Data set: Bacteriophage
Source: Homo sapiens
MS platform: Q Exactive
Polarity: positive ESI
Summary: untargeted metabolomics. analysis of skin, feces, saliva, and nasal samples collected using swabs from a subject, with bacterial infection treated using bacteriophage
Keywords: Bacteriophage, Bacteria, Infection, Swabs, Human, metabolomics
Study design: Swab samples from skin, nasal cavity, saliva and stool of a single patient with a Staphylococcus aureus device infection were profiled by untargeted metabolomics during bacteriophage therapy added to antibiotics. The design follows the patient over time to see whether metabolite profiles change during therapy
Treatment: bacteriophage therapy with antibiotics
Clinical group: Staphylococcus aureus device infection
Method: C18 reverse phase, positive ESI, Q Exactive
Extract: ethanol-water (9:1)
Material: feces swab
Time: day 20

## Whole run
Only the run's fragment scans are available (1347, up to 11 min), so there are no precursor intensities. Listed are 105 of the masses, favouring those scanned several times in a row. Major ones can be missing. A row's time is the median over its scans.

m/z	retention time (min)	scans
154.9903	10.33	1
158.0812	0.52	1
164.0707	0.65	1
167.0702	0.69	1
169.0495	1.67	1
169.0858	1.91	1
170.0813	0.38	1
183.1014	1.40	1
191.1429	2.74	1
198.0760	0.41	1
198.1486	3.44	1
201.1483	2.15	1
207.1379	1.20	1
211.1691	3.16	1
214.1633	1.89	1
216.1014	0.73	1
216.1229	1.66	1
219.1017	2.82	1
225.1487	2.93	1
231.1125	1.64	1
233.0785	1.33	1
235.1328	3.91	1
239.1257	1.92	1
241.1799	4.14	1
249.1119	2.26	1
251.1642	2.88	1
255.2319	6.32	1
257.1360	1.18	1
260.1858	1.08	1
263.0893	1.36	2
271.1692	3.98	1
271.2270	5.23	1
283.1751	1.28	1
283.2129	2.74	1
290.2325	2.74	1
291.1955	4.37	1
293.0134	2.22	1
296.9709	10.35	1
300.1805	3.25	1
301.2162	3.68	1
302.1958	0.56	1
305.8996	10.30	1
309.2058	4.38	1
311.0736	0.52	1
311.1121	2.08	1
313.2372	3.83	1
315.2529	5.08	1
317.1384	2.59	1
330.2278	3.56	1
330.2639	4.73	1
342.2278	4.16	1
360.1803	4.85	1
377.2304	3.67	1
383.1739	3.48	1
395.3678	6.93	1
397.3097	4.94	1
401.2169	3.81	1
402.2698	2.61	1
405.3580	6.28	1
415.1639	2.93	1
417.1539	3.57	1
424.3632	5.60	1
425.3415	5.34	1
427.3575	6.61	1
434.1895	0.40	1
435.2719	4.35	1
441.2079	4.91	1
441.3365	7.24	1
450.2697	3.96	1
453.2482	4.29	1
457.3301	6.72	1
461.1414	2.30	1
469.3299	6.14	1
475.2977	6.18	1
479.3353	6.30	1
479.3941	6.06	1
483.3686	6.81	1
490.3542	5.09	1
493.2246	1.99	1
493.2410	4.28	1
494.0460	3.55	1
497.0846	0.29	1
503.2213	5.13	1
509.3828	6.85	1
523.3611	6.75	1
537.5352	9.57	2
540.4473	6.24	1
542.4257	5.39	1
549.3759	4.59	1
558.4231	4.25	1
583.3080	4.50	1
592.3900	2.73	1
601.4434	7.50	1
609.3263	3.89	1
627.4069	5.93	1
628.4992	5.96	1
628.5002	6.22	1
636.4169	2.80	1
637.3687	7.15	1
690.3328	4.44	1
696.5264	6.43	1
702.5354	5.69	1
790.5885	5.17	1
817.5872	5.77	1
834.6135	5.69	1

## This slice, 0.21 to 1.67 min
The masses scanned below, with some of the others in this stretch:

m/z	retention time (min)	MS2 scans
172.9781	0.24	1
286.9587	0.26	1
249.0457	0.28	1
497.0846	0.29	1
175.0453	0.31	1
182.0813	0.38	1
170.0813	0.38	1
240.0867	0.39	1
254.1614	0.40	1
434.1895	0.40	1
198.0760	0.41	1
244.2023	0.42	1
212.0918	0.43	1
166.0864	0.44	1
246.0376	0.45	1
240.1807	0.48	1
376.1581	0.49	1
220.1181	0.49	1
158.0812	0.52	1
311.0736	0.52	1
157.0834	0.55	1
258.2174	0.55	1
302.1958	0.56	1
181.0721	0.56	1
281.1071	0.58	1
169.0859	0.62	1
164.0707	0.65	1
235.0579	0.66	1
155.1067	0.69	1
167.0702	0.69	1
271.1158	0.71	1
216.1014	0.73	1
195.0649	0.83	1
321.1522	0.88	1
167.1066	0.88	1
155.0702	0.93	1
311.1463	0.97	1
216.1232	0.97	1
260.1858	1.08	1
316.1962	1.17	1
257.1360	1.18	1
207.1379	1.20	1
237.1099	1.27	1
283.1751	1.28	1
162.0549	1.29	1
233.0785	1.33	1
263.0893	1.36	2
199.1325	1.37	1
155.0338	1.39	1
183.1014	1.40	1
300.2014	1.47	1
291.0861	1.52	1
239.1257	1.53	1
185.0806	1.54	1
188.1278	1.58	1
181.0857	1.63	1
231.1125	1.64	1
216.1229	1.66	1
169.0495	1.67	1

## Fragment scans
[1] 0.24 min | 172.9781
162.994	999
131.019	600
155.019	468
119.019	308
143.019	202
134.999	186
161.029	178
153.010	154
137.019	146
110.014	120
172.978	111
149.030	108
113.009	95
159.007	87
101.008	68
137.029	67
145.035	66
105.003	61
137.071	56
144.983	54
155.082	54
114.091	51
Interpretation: Unknown.

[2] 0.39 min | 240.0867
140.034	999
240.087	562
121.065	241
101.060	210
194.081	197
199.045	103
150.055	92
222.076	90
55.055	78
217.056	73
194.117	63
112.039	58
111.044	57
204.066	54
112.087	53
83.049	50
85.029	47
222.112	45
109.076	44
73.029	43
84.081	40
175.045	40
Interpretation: C11H14NO5+; most likely C11H13NO5 as [M+H]+. No structure assigned. Confidence 0.91.
Annotated peaks: 55.055: C4H7+ (loss of C7H7NO5); 73.029: C3H5O2+ (loss of C8H9NO3); 83.049: C5H7O+ (loss of C6H7NO4); 84.081: C5H10N+ (loss of C6H4O5); 85.029: C4H5O2+ (loss of C7H9NO3); 101.060: C5H9O2+ (loss of C6H5NO3); 111.044: C6H7O2+ (loss of C5H7NO3); 112.039: C5H6NO2+ (loss of C6H8O3); 121.065: C8H9O+ (loss of C3H5NO4); 140.034: C6H6NO3+ (loss of C5H8O2); 150.055: C8H8NO2+ (loss of C3H6O3); 194.081: C10H12NO3+ (loss of CH2O2); 204.066: C11H10NO3+ (loss of 2 H2O); 222.076: C11H12NO4+ (loss of H2O); 240.087: C11H14NO5+ precursor

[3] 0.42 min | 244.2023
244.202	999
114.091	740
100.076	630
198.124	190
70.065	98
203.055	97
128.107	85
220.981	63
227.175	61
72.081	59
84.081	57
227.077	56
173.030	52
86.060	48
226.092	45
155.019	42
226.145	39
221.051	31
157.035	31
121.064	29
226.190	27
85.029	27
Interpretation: The ion is C12H26N3O2+. Confidence 1.00. Likely class: Carboxylic acids and derivatives.
Annotated peaks: 70.065: C4H8N+ (loss of C8H18N2O2); 72.081: C4H10N+ (loss of C8H16N2O2); 84.081: C5H10N+ (loss of C7H16N2O2); 86.060: C4H8NO+ (loss of C8H18N2O); 100.076: C5H10NO+ (loss of C7H16N2O); 114.091: C6H12NO+ (loss of C6H14N2O); 128.107: C7H14NO+ (loss of C5H12N2O); 227.175: C12H23N2O2+ (loss of NH3); 244.202: C12H26N3O2+ precursor

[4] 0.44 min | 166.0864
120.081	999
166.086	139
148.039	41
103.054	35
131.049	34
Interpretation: Neutral formula C9H11NO2 ([M+H]+); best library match Phenylalanine, SMILES NC(Cc1ccccc1)C(=O)O. Isomers are not excluded. Class: Carboxylic acids and derivatives.
Annotated peaks: 103.054: C8H7+ (loss of CH5NO2); 120.081: C8H10N+ (loss of CH2O2); 131.049: C9H7O+ (loss of H2O + NH3); 166.086: C9H12NO2+ precursor

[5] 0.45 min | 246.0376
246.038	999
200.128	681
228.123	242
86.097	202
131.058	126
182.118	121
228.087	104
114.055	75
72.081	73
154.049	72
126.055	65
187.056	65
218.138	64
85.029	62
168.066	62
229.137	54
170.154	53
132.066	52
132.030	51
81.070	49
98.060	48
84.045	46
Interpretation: Small ions: 132.066 C5H10NO3+, 126.055 C6H8NO2+, 85.029 C4H5O2+, 84.045 C4H6NO+.

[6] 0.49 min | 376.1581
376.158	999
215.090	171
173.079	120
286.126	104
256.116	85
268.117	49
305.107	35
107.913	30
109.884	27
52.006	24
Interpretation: Tentative composition C14H27NNaO9+. Another ion of the same compound would help confirm this. Confidence 0.59.
Annotated peaks: 173.079: C6H14NaO4+; 256.116: C10H19NNaO5+ (loss of C4H8O4); 268.117: C13H18NO5+; 286.126: C11H21NNaO6+ (loss of C3H6O3); 376.158: C14H27NNaO9+ precursor

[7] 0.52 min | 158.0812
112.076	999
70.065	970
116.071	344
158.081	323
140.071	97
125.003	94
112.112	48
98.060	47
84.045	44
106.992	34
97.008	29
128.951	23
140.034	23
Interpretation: Likely N-acetylproline, CC(=O)N1CCCC1C(=O)O (C7H11NO3, [M+H]+). Confidence 0.83. Likely class: Carboxylic acids and derivatives.
Candidates for C7H11NO3 [M+H]+, with the chance of each: N-acetylproline, CC(=O)N1CCCC1C(=O)O, p=83%; something else, p=17%
Annotated peaks: 70.065: C4H8N+ pyrrolinium (proline/pyrrolidine immonium); 84.045: C4H6NO+ (loss of C3H6O2); 98.060: C5H8NO+ (loss of C2H4O2); 112.076: C6H10NO+ (loss of CH2O2); 116.071: C5H10NO2+ (loss of C2H2O); 140.071: C7H10NO2+ (loss of H2O); 158.081: C7H12NO3+ precursor

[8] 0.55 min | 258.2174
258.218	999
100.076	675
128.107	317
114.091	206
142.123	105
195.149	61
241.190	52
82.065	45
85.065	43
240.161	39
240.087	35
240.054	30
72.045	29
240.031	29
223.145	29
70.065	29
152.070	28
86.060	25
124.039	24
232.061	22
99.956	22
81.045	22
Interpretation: C13H28N3O2+; most likely C13H27N3O2 as [M+H]+. No structure assigned. Confidence 0.83.
Candidates for C13H27N3O2 [M+H]+, with the chance of each: CCCC(=O)NCCCCNCCCNC(C)=O (in silico), p=12%; CCCC(=O)NCCCNCCCCNC(C)=O (in silico), p=7%; something else, p=81%
Annotated peaks: 70.065: C4H8N+ (loss of C9H20N2O2); 72.045: C3H6NO+ (loss of C10H22N2O); 82.065: C5H8N+ (loss of C8H20N2O2); 85.065: C5H9O+ (loss of C8H19N3O); 100.076: C5H10NO+ (loss of C8H18N2O); 114.091: C6H12NO+ (loss of C7H16N2O); 128.107: C7H14NO+ (loss of C6H14N2O); 142.123: C8H16NO+ (loss of C5H12N2O); 195.149: C11H19N2O+; 241.190: C13H25N2O2+ (loss of NH3); 258.218: C13H28N3O2+ precursor

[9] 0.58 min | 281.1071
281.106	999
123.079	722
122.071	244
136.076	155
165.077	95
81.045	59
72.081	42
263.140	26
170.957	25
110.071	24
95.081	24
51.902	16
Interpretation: [M+H]+ of C12H16N4O2S; best candidate, uncertain: Cc1ncc(Cn2c(C)c(CCO)sc2=O)c(N)n1. Confidence 0.64.
Candidates for C12H16N4O2S [M+H]+, with the chance of each: Cc1ncc(Cn2c(C)c(CCO)sc2=O)c(N)n1, p=64%; something else, p=36%
Annotated peaks: 72.081: C4H10N+; 81.045: C4H5N2+; 122.071: C6H8N3+ (loss of C6H9NO2S); 123.079: C6H9N3+•; 136.076: C8H10NO+ (loss of C4H7N3OS); 165.077: C7H9N4O+ (loss of C5H8OS); 281.106: C12H17N4O2S+ precursor

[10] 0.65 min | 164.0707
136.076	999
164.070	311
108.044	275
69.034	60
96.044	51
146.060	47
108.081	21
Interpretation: The ion is C9H10NO2+. Confidence 0.99.
Candidates for C9H11NO3 [M+H-H2O]+, with the chance of each: 4-(2-methylidene-5-oxopyrrol-1-yl)butanoic acid, C=C1C=CC(=O)N1CCCC(=O)O, p=18%; 4-(2-Formyl-1H-pyrrol-1-yl)butanoic acid, O=Cc1cccn1CCCC(=O)O, p=4%; something else, p=78%
Annotated peaks: 69.034: C4H5O+ (loss of C5H5NO); 96.044: C5H6NO+ (loss of C4H4O); 108.044: C6H6NO+ (loss of C3H4O); 136.076: C8H10NO+ (loss of CO); 146.060: C9H8NO+ (loss of H2O); 164.070: C9H10NO2+ precursor

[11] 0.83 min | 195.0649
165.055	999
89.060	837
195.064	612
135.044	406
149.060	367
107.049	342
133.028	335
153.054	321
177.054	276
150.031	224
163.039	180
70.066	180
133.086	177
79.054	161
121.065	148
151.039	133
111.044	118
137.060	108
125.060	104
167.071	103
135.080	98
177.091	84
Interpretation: Level 4: C10H11O4+.
Annotated peaks: 79.054: C6H7+ (loss of C4H4O4); 107.049: C7H7O+ (loss of C3H4O3); 111.044: C6H7O2+ (loss of C4H4O2); 121.065: C8H9O+ (loss of C2H2O3); 125.060: C7H9O2+ (loss of C3H2O2); 133.028: C8H5O2+ (loss of C2H6O2); 135.044: C8H7O2+ (loss of C2H4O2); 137.060: C8H9O2+ (loss of C2H2O2); 149.060: C9H9O2+ (loss of CH2O2); 150.031: C8H6O3+•; 151.039: C8H7O3+ (loss of C2H4O); 153.054: C8H9O3+ (loss of C2H2O); 163.039: C9H7O3+ (loss of CH4O); 165.055: C9H9O3+ (loss of CH2O); 167.071: C9H11O3+ (loss of CO); 177.054: C10H9O3+ (loss of H2O); 195.064: C10H11O4+ precursor

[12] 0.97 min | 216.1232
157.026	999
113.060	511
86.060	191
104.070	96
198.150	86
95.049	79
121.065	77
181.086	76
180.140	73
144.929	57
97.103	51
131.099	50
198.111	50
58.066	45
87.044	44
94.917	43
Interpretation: Tentative composition C10H18NO4+.

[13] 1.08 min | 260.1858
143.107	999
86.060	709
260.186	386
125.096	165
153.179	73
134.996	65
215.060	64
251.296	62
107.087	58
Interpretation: The ion is C13H26NO4+. Confidence 0.99.
Annotated peaks: 86.060: C4H8NO+ (loss of C9H18O3); 107.087: C8H11+; 125.096: C8H13O+ (loss of C5H13NO3); 143.107: C8H15O2+ (loss of C5H11NO2); 260.186: C13H26NO4+ precursor

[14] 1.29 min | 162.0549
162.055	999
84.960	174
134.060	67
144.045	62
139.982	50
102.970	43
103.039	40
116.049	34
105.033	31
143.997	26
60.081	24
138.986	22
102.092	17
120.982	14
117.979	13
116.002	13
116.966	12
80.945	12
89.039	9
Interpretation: Tentative composition C9H8NO2+.

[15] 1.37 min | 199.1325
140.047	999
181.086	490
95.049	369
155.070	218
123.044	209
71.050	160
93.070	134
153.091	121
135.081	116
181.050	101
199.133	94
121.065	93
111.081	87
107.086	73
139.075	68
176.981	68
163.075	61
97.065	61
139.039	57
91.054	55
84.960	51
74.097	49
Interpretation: C11H19O3+; most likely C11H18O3 as [M+H]+. No structure assigned.

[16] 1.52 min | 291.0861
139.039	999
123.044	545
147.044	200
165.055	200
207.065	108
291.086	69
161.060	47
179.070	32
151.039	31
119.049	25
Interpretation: Neutral formula C15H14O6 ([M+H]+); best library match epicatechin, SMILES Oc1cc(O)c2c(c1)OC(c1ccc(O)c(O)c1)C(O)C2. The isomer 3`,4,4`,5,7-Pentahydroxyflavan (Oc1cc(O)c2c(c1)OC(c1ccc(O)c(O)c1)CC2O) fits about as well. Compound class: Phenylpropanoids and polyketides > Flavonoids.
Annotated peaks: 119.049: C8H7O+ (loss of C7H8O5); 123.044: C7H7O2+ (loss of C8H8O4); 139.039: C7H7O3+ (loss of C8H8O3); 147.044: C9H7O2+ (loss of C6H8O4); 151.039: C8H7O3+ (loss of C7H8O3); 161.060: C10H9O2+ (loss of C5H6O4); 165.055: C9H9O3+ (loss of C6H6O3); 179.070: C10H11O3+ (loss of C5H4O3); 207.065: C11H11O4+ (loss of C4H4O2); 291.086: C15H15O6+ precursor

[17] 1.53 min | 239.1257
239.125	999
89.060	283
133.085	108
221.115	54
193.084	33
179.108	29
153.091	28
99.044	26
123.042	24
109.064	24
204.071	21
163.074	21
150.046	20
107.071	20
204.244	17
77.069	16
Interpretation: C11H20NaO4+; most likely C11H20O4 as [M+Na]+. No structure assigned. Confidence 0.93.
Annotated peaks: 89.060: C4H9O2+ (loss of C7H11NaO2); 99.044: C5H7O2+ (loss of C6H13NaO2); 107.071: C4H11O3+ (loss of C7H9NaO); 109.064: C7H9O+; 123.042: C5H8NaO2+ (loss of C6H12O2); 133.085: C6H13O3+ (loss of C5H7NaO); 153.091: C9H13O2+; 179.108: C11H15O2+; 193.084: C9H14NaO3+ (loss of C2H6O); 221.115: C11H18NaO3+ (loss of H2O); 239.125: C11H20NaO4+ precursor

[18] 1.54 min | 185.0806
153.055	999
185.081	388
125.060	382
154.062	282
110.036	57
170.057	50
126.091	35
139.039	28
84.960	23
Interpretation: 3,4,5-Trimethoxyphenol, C9H12O4, [M+H]+, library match (level 2). SMILES COc1cc(O)cc(OC)c1OC No standard was run, so an isomer is possible. Class: Benzenoids > Phenols.
Annotated peaks: 125.060: C7H9O2+ (loss of C2H4O2); 139.039: C7H7O3+ (loss of C2H6O); 153.055: C8H9O3+ (loss of CH4O); 154.062: C8H10O3+•; 185.081: C9H13O4+ precursor

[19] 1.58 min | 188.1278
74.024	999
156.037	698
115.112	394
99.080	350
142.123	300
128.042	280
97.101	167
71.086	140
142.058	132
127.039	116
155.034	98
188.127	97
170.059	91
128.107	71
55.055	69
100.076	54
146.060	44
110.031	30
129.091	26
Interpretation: C9H18NO3+; most likely C9H17NO3 as [M+H]+. No structure assigned. Confidence 0.95. Likely class: Carboxylic acids and derivatives.
Candidates for C9H17NO3 [M+H]+, with the chance of each: 2-amino-4-oxononanoic acid, CCCCCC(=O)CC(N)C(=O)O, p=51%; something else, p=49%
Annotated peaks: 55.055: C4H7+ (loss of C5H11NO3); 71.086: C5H11+ (loss of C4H7NO3); 74.024: C2H4NO2+ (loss of C7H14O); 97.101: C7H13+ (loss of C2H5NO3); 99.080: C6H11O+ (loss of C3H7NO2); 100.076: C5H10NO+ (loss of C4H8O2); 115.112: C7H15O+ (loss of C2H3NO2); 128.107: C7H14NO+ (loss of C2H4O2); 142.123: C8H16NO+ (loss of CH2O2); 188.127: C9H18NO3+ precursor

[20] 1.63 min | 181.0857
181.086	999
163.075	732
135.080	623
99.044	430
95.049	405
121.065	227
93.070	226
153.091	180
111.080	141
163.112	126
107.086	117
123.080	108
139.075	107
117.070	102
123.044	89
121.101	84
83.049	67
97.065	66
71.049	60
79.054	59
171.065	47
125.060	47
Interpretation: The ion is C10H13O3+. Confidence 1.00.
Annotated peaks: 71.049: C4H7O+ (loss of C6H6O2); 79.054: C6H7+ (loss of C4H6O3); 83.049: C5H7O+ (loss of C5H6O2); 93.070: C7H9+ (loss of C3H4O3); 95.049: C6H7O+ (loss of C4H6O2); 97.065: C6H9O+ (loss of C4H4O2); 99.044: C5H7O2+ (loss of C5H6O); 107.086: C8H11+ (loss of C2H2O3); 111.080: C7H11O+ (loss of C3H2O2); 117.070: C9H9+ (loss of CH2O2 + H2O); 121.065: C8H9O+ (loss of C2H4O2); 123.044: C7H7O2+ (loss of C3H6O); 123.080: C8H11O+ (loss of C2H2O2); 125.060: C7H9O2+ (loss of C3H4O); 135.080: C9H11O+ (loss of CH2O2); 139.075: C8H11O2+ (loss of C2H2O); 153.091: C9H13O2+ (loss of CO); 163.075: C10H11O2+ (loss of H2O); 181.086: C10H13O3+ precursor

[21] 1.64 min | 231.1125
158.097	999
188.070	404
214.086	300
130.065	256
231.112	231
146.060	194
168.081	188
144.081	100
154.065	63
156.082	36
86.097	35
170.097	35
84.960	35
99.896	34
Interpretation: [M+H]+ of Tetrahydroharman-3-carboxylic acid (C13H14N2O2); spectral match. CC1NC(C(=O)O)Cc2c1[nH]c1ccccc21. Compound class: Alkaloids and derivatives / Harmala alkaloids.
Annotated peaks: 130.065: C9H8N+ indolylmethyl (quinolinium); 144.081: C10H10N+ (loss of C3H5NO2); 146.060: C9H8NO+ (loss of C4H7NO); 154.065: C11H8N+ (loss of C2H7NO2); 158.097: C11H12N+ (loss of C2H3NO2); 168.081: C12H10N+ (loss of CH5NO2); 170.097: C12H12N+ (loss of CH3NO2); 188.070: C11H10NO2+ (loss of C2H5N); 214.086: C13H12NO2+ (loss of NH3); 231.112: C13H15N2O2+ precursor

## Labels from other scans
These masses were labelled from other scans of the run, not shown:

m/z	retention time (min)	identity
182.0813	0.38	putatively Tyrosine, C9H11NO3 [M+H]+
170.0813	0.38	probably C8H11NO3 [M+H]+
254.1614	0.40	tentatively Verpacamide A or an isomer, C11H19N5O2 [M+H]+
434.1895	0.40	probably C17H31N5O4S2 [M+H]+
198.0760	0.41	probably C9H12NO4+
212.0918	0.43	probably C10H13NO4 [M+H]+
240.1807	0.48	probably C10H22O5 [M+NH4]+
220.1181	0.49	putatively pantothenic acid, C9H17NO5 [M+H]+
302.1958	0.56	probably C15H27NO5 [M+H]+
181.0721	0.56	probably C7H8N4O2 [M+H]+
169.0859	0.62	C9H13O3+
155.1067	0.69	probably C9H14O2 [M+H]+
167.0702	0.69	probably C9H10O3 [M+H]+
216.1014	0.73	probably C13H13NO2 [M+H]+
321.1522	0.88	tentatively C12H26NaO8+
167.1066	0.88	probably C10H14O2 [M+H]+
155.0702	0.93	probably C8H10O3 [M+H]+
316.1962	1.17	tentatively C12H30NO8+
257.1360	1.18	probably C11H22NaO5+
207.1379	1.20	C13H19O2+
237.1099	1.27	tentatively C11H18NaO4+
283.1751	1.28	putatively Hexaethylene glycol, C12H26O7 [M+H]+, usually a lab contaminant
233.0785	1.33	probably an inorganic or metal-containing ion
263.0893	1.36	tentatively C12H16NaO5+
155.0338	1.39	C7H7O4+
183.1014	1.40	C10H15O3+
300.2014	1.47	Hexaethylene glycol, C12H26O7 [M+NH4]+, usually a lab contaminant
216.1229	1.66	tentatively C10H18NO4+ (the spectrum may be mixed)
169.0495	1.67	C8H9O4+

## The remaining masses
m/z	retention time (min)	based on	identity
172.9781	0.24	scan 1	unassigned
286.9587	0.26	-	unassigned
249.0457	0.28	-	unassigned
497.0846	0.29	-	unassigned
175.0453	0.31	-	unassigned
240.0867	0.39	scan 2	probably C11H13NO5 [M+H]+
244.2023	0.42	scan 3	C12H26N3O2+
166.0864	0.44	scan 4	putatively Phenylalanine, C9H11NO2 [M+H]+
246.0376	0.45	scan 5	unassigned
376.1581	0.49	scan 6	tentatively C14H27NNaO9+
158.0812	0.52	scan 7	likely N-acetylproline, C7H11NO3 [M+H]+
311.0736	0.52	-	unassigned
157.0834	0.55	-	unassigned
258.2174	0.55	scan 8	probably C13H27N3O2 [M+H]+
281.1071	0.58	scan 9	tentatively Cc1ncc(Cn2c(C)c(CCO)sc2=O)c(N)n1, C12H16N4O2S [M+H]+
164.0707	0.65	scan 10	C9H10NO2+
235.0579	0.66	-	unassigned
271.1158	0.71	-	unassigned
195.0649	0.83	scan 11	C10H11O4+
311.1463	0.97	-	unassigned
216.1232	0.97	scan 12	tentatively C10H18NO4+
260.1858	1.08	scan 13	C13H26NO4+
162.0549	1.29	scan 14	tentatively C9H8NO2+
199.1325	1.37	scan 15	probably C11H18O3 [M+H]+
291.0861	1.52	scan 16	putatively epicatechin or an isomer, C15H14O6 [M+H]+
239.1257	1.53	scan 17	probably C11H20O4 [M+Na]+
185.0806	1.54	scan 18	putatively 3,4,5-Trimethoxyphenol, C9H12O4 [M+H]+
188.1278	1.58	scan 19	probably C9H17NO3 [M+H]+
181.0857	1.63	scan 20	C10H13O3+
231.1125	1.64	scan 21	putatively Tetrahydroharman-3-carboxylic acid, C13H14N2O2 [M+H]+